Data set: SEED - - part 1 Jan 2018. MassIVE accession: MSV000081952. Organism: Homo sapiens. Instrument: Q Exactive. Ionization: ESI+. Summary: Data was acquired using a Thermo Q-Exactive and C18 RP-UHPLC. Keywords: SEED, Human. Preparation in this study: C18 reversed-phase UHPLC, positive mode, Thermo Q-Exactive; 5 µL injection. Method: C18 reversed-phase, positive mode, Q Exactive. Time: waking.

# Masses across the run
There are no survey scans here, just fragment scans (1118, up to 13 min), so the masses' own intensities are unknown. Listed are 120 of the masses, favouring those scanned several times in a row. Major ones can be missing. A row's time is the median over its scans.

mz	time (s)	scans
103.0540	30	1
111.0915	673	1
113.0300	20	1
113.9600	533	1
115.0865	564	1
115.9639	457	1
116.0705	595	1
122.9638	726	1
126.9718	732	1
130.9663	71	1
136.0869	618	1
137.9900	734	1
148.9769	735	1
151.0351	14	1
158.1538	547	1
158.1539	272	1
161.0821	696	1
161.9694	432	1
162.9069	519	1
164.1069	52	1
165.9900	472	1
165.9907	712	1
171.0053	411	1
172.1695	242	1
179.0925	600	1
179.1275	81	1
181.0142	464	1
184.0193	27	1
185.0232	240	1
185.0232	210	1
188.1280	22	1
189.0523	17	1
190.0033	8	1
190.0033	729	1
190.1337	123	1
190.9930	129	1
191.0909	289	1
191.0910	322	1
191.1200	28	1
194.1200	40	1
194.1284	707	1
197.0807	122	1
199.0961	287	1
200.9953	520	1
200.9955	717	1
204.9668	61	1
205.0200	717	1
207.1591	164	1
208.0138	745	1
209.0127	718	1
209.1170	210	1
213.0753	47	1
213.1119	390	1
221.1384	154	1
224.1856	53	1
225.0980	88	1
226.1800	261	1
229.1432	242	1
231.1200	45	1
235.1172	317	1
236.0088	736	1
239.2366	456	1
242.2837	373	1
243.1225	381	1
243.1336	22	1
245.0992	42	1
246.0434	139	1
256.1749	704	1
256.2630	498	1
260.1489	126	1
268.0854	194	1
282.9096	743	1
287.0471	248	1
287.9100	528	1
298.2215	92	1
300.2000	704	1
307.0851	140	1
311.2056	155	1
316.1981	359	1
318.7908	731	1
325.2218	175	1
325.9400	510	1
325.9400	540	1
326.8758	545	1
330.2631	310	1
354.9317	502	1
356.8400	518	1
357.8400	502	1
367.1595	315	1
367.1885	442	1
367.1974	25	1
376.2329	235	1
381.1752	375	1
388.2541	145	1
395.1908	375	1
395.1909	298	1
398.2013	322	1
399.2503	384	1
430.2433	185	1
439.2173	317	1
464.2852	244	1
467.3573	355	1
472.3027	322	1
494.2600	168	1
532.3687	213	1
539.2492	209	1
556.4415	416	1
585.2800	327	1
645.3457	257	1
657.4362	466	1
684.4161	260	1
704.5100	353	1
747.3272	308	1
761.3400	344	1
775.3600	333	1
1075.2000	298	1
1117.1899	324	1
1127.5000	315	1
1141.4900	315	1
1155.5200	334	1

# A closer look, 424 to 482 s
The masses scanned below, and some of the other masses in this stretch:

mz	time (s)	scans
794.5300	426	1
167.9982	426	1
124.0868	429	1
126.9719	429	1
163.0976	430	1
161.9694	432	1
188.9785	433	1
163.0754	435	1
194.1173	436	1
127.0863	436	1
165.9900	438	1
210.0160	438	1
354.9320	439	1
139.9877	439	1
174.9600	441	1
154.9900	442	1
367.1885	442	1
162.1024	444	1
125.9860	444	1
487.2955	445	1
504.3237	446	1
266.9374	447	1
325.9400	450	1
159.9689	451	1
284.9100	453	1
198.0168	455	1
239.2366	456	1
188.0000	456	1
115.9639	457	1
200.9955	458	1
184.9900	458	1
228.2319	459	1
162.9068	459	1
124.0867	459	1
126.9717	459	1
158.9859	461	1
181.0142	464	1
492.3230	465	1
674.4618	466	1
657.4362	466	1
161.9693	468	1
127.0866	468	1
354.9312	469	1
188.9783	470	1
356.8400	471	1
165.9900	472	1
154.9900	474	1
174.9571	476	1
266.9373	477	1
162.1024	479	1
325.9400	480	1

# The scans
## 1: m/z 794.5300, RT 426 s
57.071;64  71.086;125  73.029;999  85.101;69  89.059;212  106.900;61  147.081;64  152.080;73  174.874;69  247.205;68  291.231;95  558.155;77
Ion C40H76NO14+, likely [M+NH4]+ of C40H72O14; structure open. Estimated probability 0.80.
Annotated peaks: 291.231 C19H31O2+ | 247.205 C17H27O+ | 147.081 C10H11O+ | 89.059 C4H9O2+ | 85.101 C6H13+ | 73.029 C3H5O2+ | 71.086 C5H11+ | 57.071 C4H9+
Structure candidates for C40H72O14 [M+NH4]+, most likely first: 0.12 CCCCCCCCCc1ccc(OCCOCCOCCOCCOCCOCCOCCOCCOCCOCCOCCOCC(=O)OC)cc1 | 0.10 CCCCCCCCCc1ccc(OCCOCCOCCOCCOCCOCCOCCOCCOCCOCCOCCOCCC(=O)O)cc1 | 0.06 CCCCCCCCCc1ccc(OCCOCCOCCOCCOCCOCCOCCOCCOCCOCCOCCOCCOC=O)cc1 (in silico) | 0.72 not listed

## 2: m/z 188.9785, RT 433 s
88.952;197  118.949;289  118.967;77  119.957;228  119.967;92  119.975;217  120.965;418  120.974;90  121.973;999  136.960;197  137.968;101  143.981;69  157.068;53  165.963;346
Reads as inorganic or metal-containing ion. Estimated probability 0.80.

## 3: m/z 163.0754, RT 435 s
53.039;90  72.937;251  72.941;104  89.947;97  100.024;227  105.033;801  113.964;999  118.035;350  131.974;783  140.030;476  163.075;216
Composition C10H11O2+; not identified further.

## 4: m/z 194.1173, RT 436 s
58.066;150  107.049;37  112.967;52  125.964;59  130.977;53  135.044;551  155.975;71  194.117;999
Composition C11H16NO2+; not identified further. This scan alone may not settle the call. Estimated probability 0.95.
Annotated peaks: 194.117 C11H16NO2+ (precursor) | 135.044 C8H7O2+ | 107.049 C7H7O+ | 58.066 C3H8N+

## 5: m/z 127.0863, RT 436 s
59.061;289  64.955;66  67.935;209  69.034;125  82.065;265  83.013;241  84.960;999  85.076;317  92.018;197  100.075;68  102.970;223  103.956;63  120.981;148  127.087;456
Ion C6H11N2O+, likely [M+H]+ of C6H10N2O; structure open.

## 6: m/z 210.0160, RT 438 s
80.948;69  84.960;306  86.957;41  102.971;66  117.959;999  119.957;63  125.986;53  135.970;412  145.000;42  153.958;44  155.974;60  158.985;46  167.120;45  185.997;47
Reads as inorganic or metal-containing ion. Estimated probability 0.80.

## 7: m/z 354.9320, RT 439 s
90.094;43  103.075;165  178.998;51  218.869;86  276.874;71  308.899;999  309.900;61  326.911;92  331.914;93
Reads as inorganic or metal-containing ion. Estimated probability 0.80.

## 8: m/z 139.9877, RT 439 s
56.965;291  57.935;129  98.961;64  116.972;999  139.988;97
Reads as inorganic or metal-containing ion. Estimated probability 0.80.

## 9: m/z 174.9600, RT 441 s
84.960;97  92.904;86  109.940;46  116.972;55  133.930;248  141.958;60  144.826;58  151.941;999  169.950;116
Reads as inorganic or metal-containing ion. Estimated probability 0.80.

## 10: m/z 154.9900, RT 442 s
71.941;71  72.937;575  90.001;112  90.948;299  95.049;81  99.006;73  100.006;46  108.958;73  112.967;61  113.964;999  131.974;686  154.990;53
Reads as inorganic or metal-containing ion. Estimated probability 0.80.

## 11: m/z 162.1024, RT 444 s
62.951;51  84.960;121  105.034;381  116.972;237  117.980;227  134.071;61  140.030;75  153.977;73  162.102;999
Losses from the precursor: C2H4 to 134.071. Fragments with one fitting formula: 134.071 C7H8N3+.

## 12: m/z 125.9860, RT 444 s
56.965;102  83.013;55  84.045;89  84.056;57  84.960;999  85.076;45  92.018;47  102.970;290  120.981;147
Likely calcium adduct ion: CaC3H4NO2+. Estimated probability 0.65.

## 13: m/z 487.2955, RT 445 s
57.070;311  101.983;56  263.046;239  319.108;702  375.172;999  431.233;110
[M+H]+ of C29H43O4P; best candidate, uncertain: CC(C)(C)c1cc2c(c(C(C)(C)C)c1)OP(=O)(O)Oc1c(cc(C(C)(C)C)cc1C(C)(C)C)C2. Estimated probability 0.53.
Annotated peaks: 431.233 C25H36O4P+ | 375.172 C21H28O4P+ | 319.108 C17H20O4P+ | 263.046 C13H12O4P+ | 57.070 C4H9+
Structure candidates for C29H43O4P [M+H]+, most likely first: 0.53 CC(C)(C)c1cc2c(c(C(C)(C)C)c1)OP(=O)(O)Oc1c(cc(C(C)(C)C)cc1C(C)(C)C)C2 | 0.04 CC(C)(C)c1ccc2c(C(C)(C)C)c1Cc1c(C(C)(C)C)ccc(c1C(C)(C)C)OP(=O)(O)O2 | 0.04 COP1(=O)Oc2c(cc(C(C)(C)C)cc2C(C)(C)C)-c2cc(C(C)(C)C)cc(C(C)(C)C)c2O1 | 0.04 CC(C)(C)c1cc2c(c(C(C)(C)C)c1)Cc1c(cc(C(C)(C)C)cc1C(C)(C)C)OP(=O)(O)O2 | 0.35 not listed

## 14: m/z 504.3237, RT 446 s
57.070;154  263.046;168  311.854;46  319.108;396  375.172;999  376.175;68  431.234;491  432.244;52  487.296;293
Elutes with scan 13, and the two masses fit one molecule, C29H43O4P, as [M+H]+ there and [M+NH4]+ here. [M+NH4]+ of C29H43O4P; best candidate, uncertain: CC(C)(C)c1cc2c(c(C(C)(C)C)c1)OP(=O)(O)Oc1c(cc(C(C)(C)C)cc1C(C)(C)C)C2. Estimated probability 0.62.
Annotated peaks: 487.296 C29H44O4P+ | 431.234 C25H36O4P+ | 375.172 C21H28O4P+ | 319.108 C17H20O4P+ | 263.046 C13H12O4P+ | 57.070 C4H9+
Structure candidates for C29H43O4P [M+NH4]+, most likely first: 0.62 CC(C)(C)c1cc2c(c(C(C)(C)C)c1)OP(=O)(O)Oc1c(cc(C(C)(C)C)cc1C(C)(C)C)C2 | 0.38 not listed

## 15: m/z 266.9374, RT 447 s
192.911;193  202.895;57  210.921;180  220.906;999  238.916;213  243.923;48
Reads as inorganic or metal-containing ion. Estimated probability 0.80.

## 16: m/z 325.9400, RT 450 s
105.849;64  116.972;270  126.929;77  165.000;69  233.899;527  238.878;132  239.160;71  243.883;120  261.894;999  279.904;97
Reads as inorganic or metal-containing ion. Estimated probability 0.80.

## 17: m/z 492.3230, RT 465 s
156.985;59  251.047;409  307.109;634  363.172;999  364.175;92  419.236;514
[M+NH4]+ of C28H43O4P; best candidate, uncertain: bis(2,4-ditert-butylphenyl) hydrogen phosphate, CC(C)(C)c1ccc(OP(=O)(O)Oc2ccc(C(C)(C)C)cc2C(C)(C)C)c(C(C)(C)C)c1. Estimated probability 0.64.
Annotated peaks: 419.236 C24H36O4P+ | 363.172 C20H28O4P+ | 307.109 C16H20O4P+ | 251.047 C12H12O4P+
Structure candidates for C28H43O4P [M+NH4]+, most likely first: 0.64 bis(2,4-ditert-butylphenyl) hydrogen phosphate, CC(C)(C)c1ccc(OP(=O)(O)Oc2ccc(C(C)(C)C)cc2C(C)(C)C)c(C(C)(C)C)c1 | 0.04 bis(2,6-ditert-butylphenyl) hydrogen phosphate, CC(C)(C)c1cccc(C(C)(C)C)c1OP(=O)(O)Oc1c(C(C)(C)C)cccc1C(C)(C)C | 0.03 bis(3,5-ditert-butylphenyl) hydrogen phosphate, CC(C)(C)c1cc(OP(=O)(O)Oc2cc(C(C)(C)C)cc(C(C)(C)C)c2)cc(C(C)(C)C)c1 | 0.29 not listed

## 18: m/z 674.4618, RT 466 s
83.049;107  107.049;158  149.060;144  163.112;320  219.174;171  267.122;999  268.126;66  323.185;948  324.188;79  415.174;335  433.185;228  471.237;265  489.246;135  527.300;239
[M+NH4]+ of C39H60O8, probably CC(C)(C)c1cc(CCC(=O)OCC(CO)(CO)COC(=O)CCc2cc(C(C)(C)C)c(O)c(C(C)(C)C)c2)cc(C(C)(C)C)c1O. Estimated probability 0.77.
Annotated peaks: 489.246 C27H37O8+ | 433.185 C23H29O8+ | 323.185 C18H27O5+ | 267.122 C14H19O5+ | 219.174 C15H23O+ from *Cc1cc(C(C)(C)C)c(O)c(C(C)(C)C)c1 | 163.112 C11H15O+ | 149.060 C9H9O2+ | 107.049 C7H7O+ hydroxybenzyl | 83.049 C5H7O+
Structure candidates for C39H60O8 [M+NH4]+, most likely first: 0.77 CC(C)(C)c1cc(CCC(=O)OCC(CO)(CO)COC(=O)CCc2cc(C(C)(C)C)c(O)c(C(C)(C)C)c2)cc(C(C)(C)C)c1O | 0.23 not listed

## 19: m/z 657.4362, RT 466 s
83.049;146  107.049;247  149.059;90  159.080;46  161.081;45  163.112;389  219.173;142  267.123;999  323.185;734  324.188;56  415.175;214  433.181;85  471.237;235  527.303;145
Elutes with scan 18, and together they fit one molecule, C39H60O8, as [M+NH4]+ there and [M+H]+ here. [M+H]+ of C39H60O8; best candidate, uncertain: CC(C)(C)c1cc(CCC(=O)OCC(CO)(CO)COC(=O)CCc2cc(C(C)(C)C)c(O)c(C(C)(C)C)c2)cc(C(C)(C)C)c1O. Estimated probability 0.62. Class: Benzene and substituted derivatives.
Annotated peaks: 471.237 C27H35O7+ | 415.175 C23H27O7+ | 323.185 C18H27O5+ | 267.123 C14H19O5+ | 163.112 C11H15O+ | 161.081 C7H13O4+ | 159.080 C11H11O+ | 149.059 C9H9O2+ | 107.049 C7H7O+ | 83.049 C5H7O+
Structure candidates for C39H60O8 [M+H]+, most likely first: 0.62 CC(C)(C)c1cc(CCC(=O)OCC(CO)(CO)COC(=O)CCc2cc(C(C)(C)C)c(O)c(C(C)(C)C)c2)cc(C(C)(C)C)c1O | 0.07 CC(C)(C)c1cc(CCC(=O)OCC(C)(COC(=O)CCc2cc(C(C)(C)C)c(O)c(C(C)(C)C)c2)C(O)O)cc(C(C)(C)C)c1O | 0.31 not listed

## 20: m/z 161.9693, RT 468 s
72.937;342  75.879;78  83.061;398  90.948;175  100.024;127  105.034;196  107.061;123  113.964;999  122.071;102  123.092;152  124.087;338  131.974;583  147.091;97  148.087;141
Not annotated.

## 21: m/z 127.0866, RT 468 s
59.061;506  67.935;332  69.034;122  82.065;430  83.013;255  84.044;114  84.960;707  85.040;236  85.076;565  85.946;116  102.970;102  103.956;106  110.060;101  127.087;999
Ion C6H11N2O+, likely [M+H]+ of C6H10N2O; structure open. Estimated probability 0.87.
Annotated peaks: 127.087 C6H11N2O+ (precursor) | 110.060 C6H8NO+ | 85.076 C4H9N2+ | 85.040 C3H5N2O+ | 84.044 C4H6NO+ | 82.065 C5H8N+ | 69.034 C4H5O+ | 59.061 C2H7N2+
Structure candidates for C6H10N2O [M+H]+, most likely first: 0.40 2,4-dimethyl-4,5-dihydro-1H-pyrimidin-6-one, CC1=NC(C)CC(=O)N1 | 0.05 1,4-dimethyl-4,5-dihydropyrimidin-6-one, CC1CC(=O)N(C)C=N1 | 0.55 not listed

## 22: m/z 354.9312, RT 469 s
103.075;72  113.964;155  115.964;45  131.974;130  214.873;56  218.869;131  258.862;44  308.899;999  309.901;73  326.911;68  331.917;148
Reads as inorganic or metal-containing ion. Estimated probability 0.80.

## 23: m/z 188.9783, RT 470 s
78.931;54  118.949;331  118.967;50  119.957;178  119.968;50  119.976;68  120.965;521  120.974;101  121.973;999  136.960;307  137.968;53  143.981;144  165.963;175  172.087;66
Reads as inorganic or metal-containing ion. Estimated probability 0.80.

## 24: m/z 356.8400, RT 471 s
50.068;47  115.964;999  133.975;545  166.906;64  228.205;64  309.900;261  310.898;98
Reads as inorganic or metal-containing ion. Estimated probability 0.80.

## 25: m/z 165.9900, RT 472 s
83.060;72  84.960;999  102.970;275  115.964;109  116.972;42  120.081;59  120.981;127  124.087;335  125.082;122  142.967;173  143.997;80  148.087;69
Unassigned.

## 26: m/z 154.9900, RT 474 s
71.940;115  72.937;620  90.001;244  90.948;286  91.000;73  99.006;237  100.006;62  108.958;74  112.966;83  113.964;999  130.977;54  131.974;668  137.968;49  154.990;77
Reads as inorganic or metal-containing ion. Estimated probability 0.80.

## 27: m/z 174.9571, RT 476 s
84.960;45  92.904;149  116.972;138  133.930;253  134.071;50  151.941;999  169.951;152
Reads as inorganic or metal-containing ion. Estimated probability 0.80.

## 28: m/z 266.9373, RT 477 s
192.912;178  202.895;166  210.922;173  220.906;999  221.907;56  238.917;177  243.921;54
Reads as inorganic or metal-containing ion. Estimated probability 0.80.

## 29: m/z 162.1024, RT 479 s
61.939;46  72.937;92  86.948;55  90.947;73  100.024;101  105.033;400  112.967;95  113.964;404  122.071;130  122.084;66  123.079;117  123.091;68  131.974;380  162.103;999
Tentative composition C9H12N3+. The call may need more than this one scan.

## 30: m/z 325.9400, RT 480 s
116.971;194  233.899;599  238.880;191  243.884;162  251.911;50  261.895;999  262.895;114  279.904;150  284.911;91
Reads as inorganic or metal-containing ion. Estimated probability 0.80.

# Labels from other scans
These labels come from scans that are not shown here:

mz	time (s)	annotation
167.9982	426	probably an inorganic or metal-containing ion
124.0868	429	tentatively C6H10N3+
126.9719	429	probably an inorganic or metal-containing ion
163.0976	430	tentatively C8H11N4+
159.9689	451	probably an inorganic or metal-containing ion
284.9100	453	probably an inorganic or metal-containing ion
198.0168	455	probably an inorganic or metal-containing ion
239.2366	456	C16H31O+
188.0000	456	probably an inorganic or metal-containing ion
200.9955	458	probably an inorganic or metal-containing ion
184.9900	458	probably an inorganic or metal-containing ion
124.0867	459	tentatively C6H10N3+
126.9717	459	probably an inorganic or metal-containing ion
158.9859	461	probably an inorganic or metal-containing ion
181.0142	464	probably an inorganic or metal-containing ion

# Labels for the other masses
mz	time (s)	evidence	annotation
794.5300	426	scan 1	probably C40H72O14 [M+NH4]+
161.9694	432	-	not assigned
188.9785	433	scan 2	probably an inorganic or metal-containing ion
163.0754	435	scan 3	probably C10H11O2+
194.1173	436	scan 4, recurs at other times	probably C11H16NO2+ (perhaps background, or a peak's tail)
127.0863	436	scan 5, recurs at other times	probably C6H10N2O [M+H]+ (perhaps background, or a peak's tail)
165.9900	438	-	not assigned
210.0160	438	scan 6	probably an inorganic or metal-containing ion
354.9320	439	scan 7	probably an inorganic or metal-containing ion
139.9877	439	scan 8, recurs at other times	probably an inorganic or metal-containing ion (perhaps background, or a peak's tail)
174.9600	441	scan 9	probably an inorganic or metal-containing ion
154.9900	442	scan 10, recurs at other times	probably an inorganic or metal-containing ion (perhaps background, or a peak's tail)
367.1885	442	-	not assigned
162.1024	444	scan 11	not assigned
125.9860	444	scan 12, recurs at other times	probably a calcium adduct ion (perhaps background, or a peak's tail)
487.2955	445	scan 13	tentatively CC(C)(C)c1cc2c(c(C(C)(C)C)c1)OP(=O)(O)Oc1c(cc(C(C)(C)C)cc1C(C)(C)C)C2, C29H43O4P [M+H]+, usually a lab contaminant
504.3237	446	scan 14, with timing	probably [M+NH4]+ of the molecule that gives 487.2955 (C29H43O4P), usually a lab contaminant
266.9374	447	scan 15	probably an inorganic or metal-containing ion
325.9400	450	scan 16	probably an inorganic or metal-containing ion
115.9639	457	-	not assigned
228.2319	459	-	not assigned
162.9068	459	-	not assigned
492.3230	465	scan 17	tentatively bis(2,4-ditert-butylphenyl) hydrogen phosphate, C28H43O4P [M+NH4]+, usually a lab contaminant
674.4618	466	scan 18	likely CC(C)(C)c1cc(CCC(=O)OCC(CO)(CO)COC(=O)CCc2cc(C(C)(C)C)c(O)c(C(C)(C)C)c2)cc(C(C)(C)C)c1O, C39H60O8 [M+NH4]+, usually a lab contaminant
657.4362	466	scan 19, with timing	probably [M+H]+ of the molecule that gives 674.4618 (C39H60O8), usually a lab contaminant
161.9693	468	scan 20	not assigned
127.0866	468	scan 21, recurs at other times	probably C6H10N2O [M+H]+ (perhaps background, or a peak's tail)
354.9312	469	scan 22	probably an inorganic or metal-containing ion
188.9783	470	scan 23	probably an inorganic or metal-containing ion
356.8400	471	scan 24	probably an inorganic or metal-containing ion
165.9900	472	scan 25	not assigned
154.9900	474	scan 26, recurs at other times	probably an inorganic or metal-containing ion (perhaps background, or a peak's tail)
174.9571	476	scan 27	probably an inorganic or metal-containing ion
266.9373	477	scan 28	probably an inorganic or metal-containing ion
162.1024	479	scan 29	tentatively C9H12N3+
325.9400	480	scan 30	probably an inorganic or metal-containing ion

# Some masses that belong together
- At 445 s, 2 masses probably come from one molecule, tentatively CC(C)(C)c1cc2c(c(C(C)(C)C)c1)OP(=O)(O)Oc1c(cc(C(C)(C)C)cc1C(C)(C)C)C2 (C29H43O4P), usually a lab contaminant: 487.2955 [M+H]+ and 504.3237 [M+NH4]+.
- At 466 s, 2 masses probably come from one molecule, likely CC(C)(C)c1cc(CCC(=O)OCC(CO)(CO)COC(=O)CCc2cc(C(C)(C)C)c(O)c(C(C)(C)C)c2)cc(C(C)(C)C)c1O (C39H60O8), usually a lab contaminant: 674.4618 [M+NH4]+ and 657.4362 [M+H]+.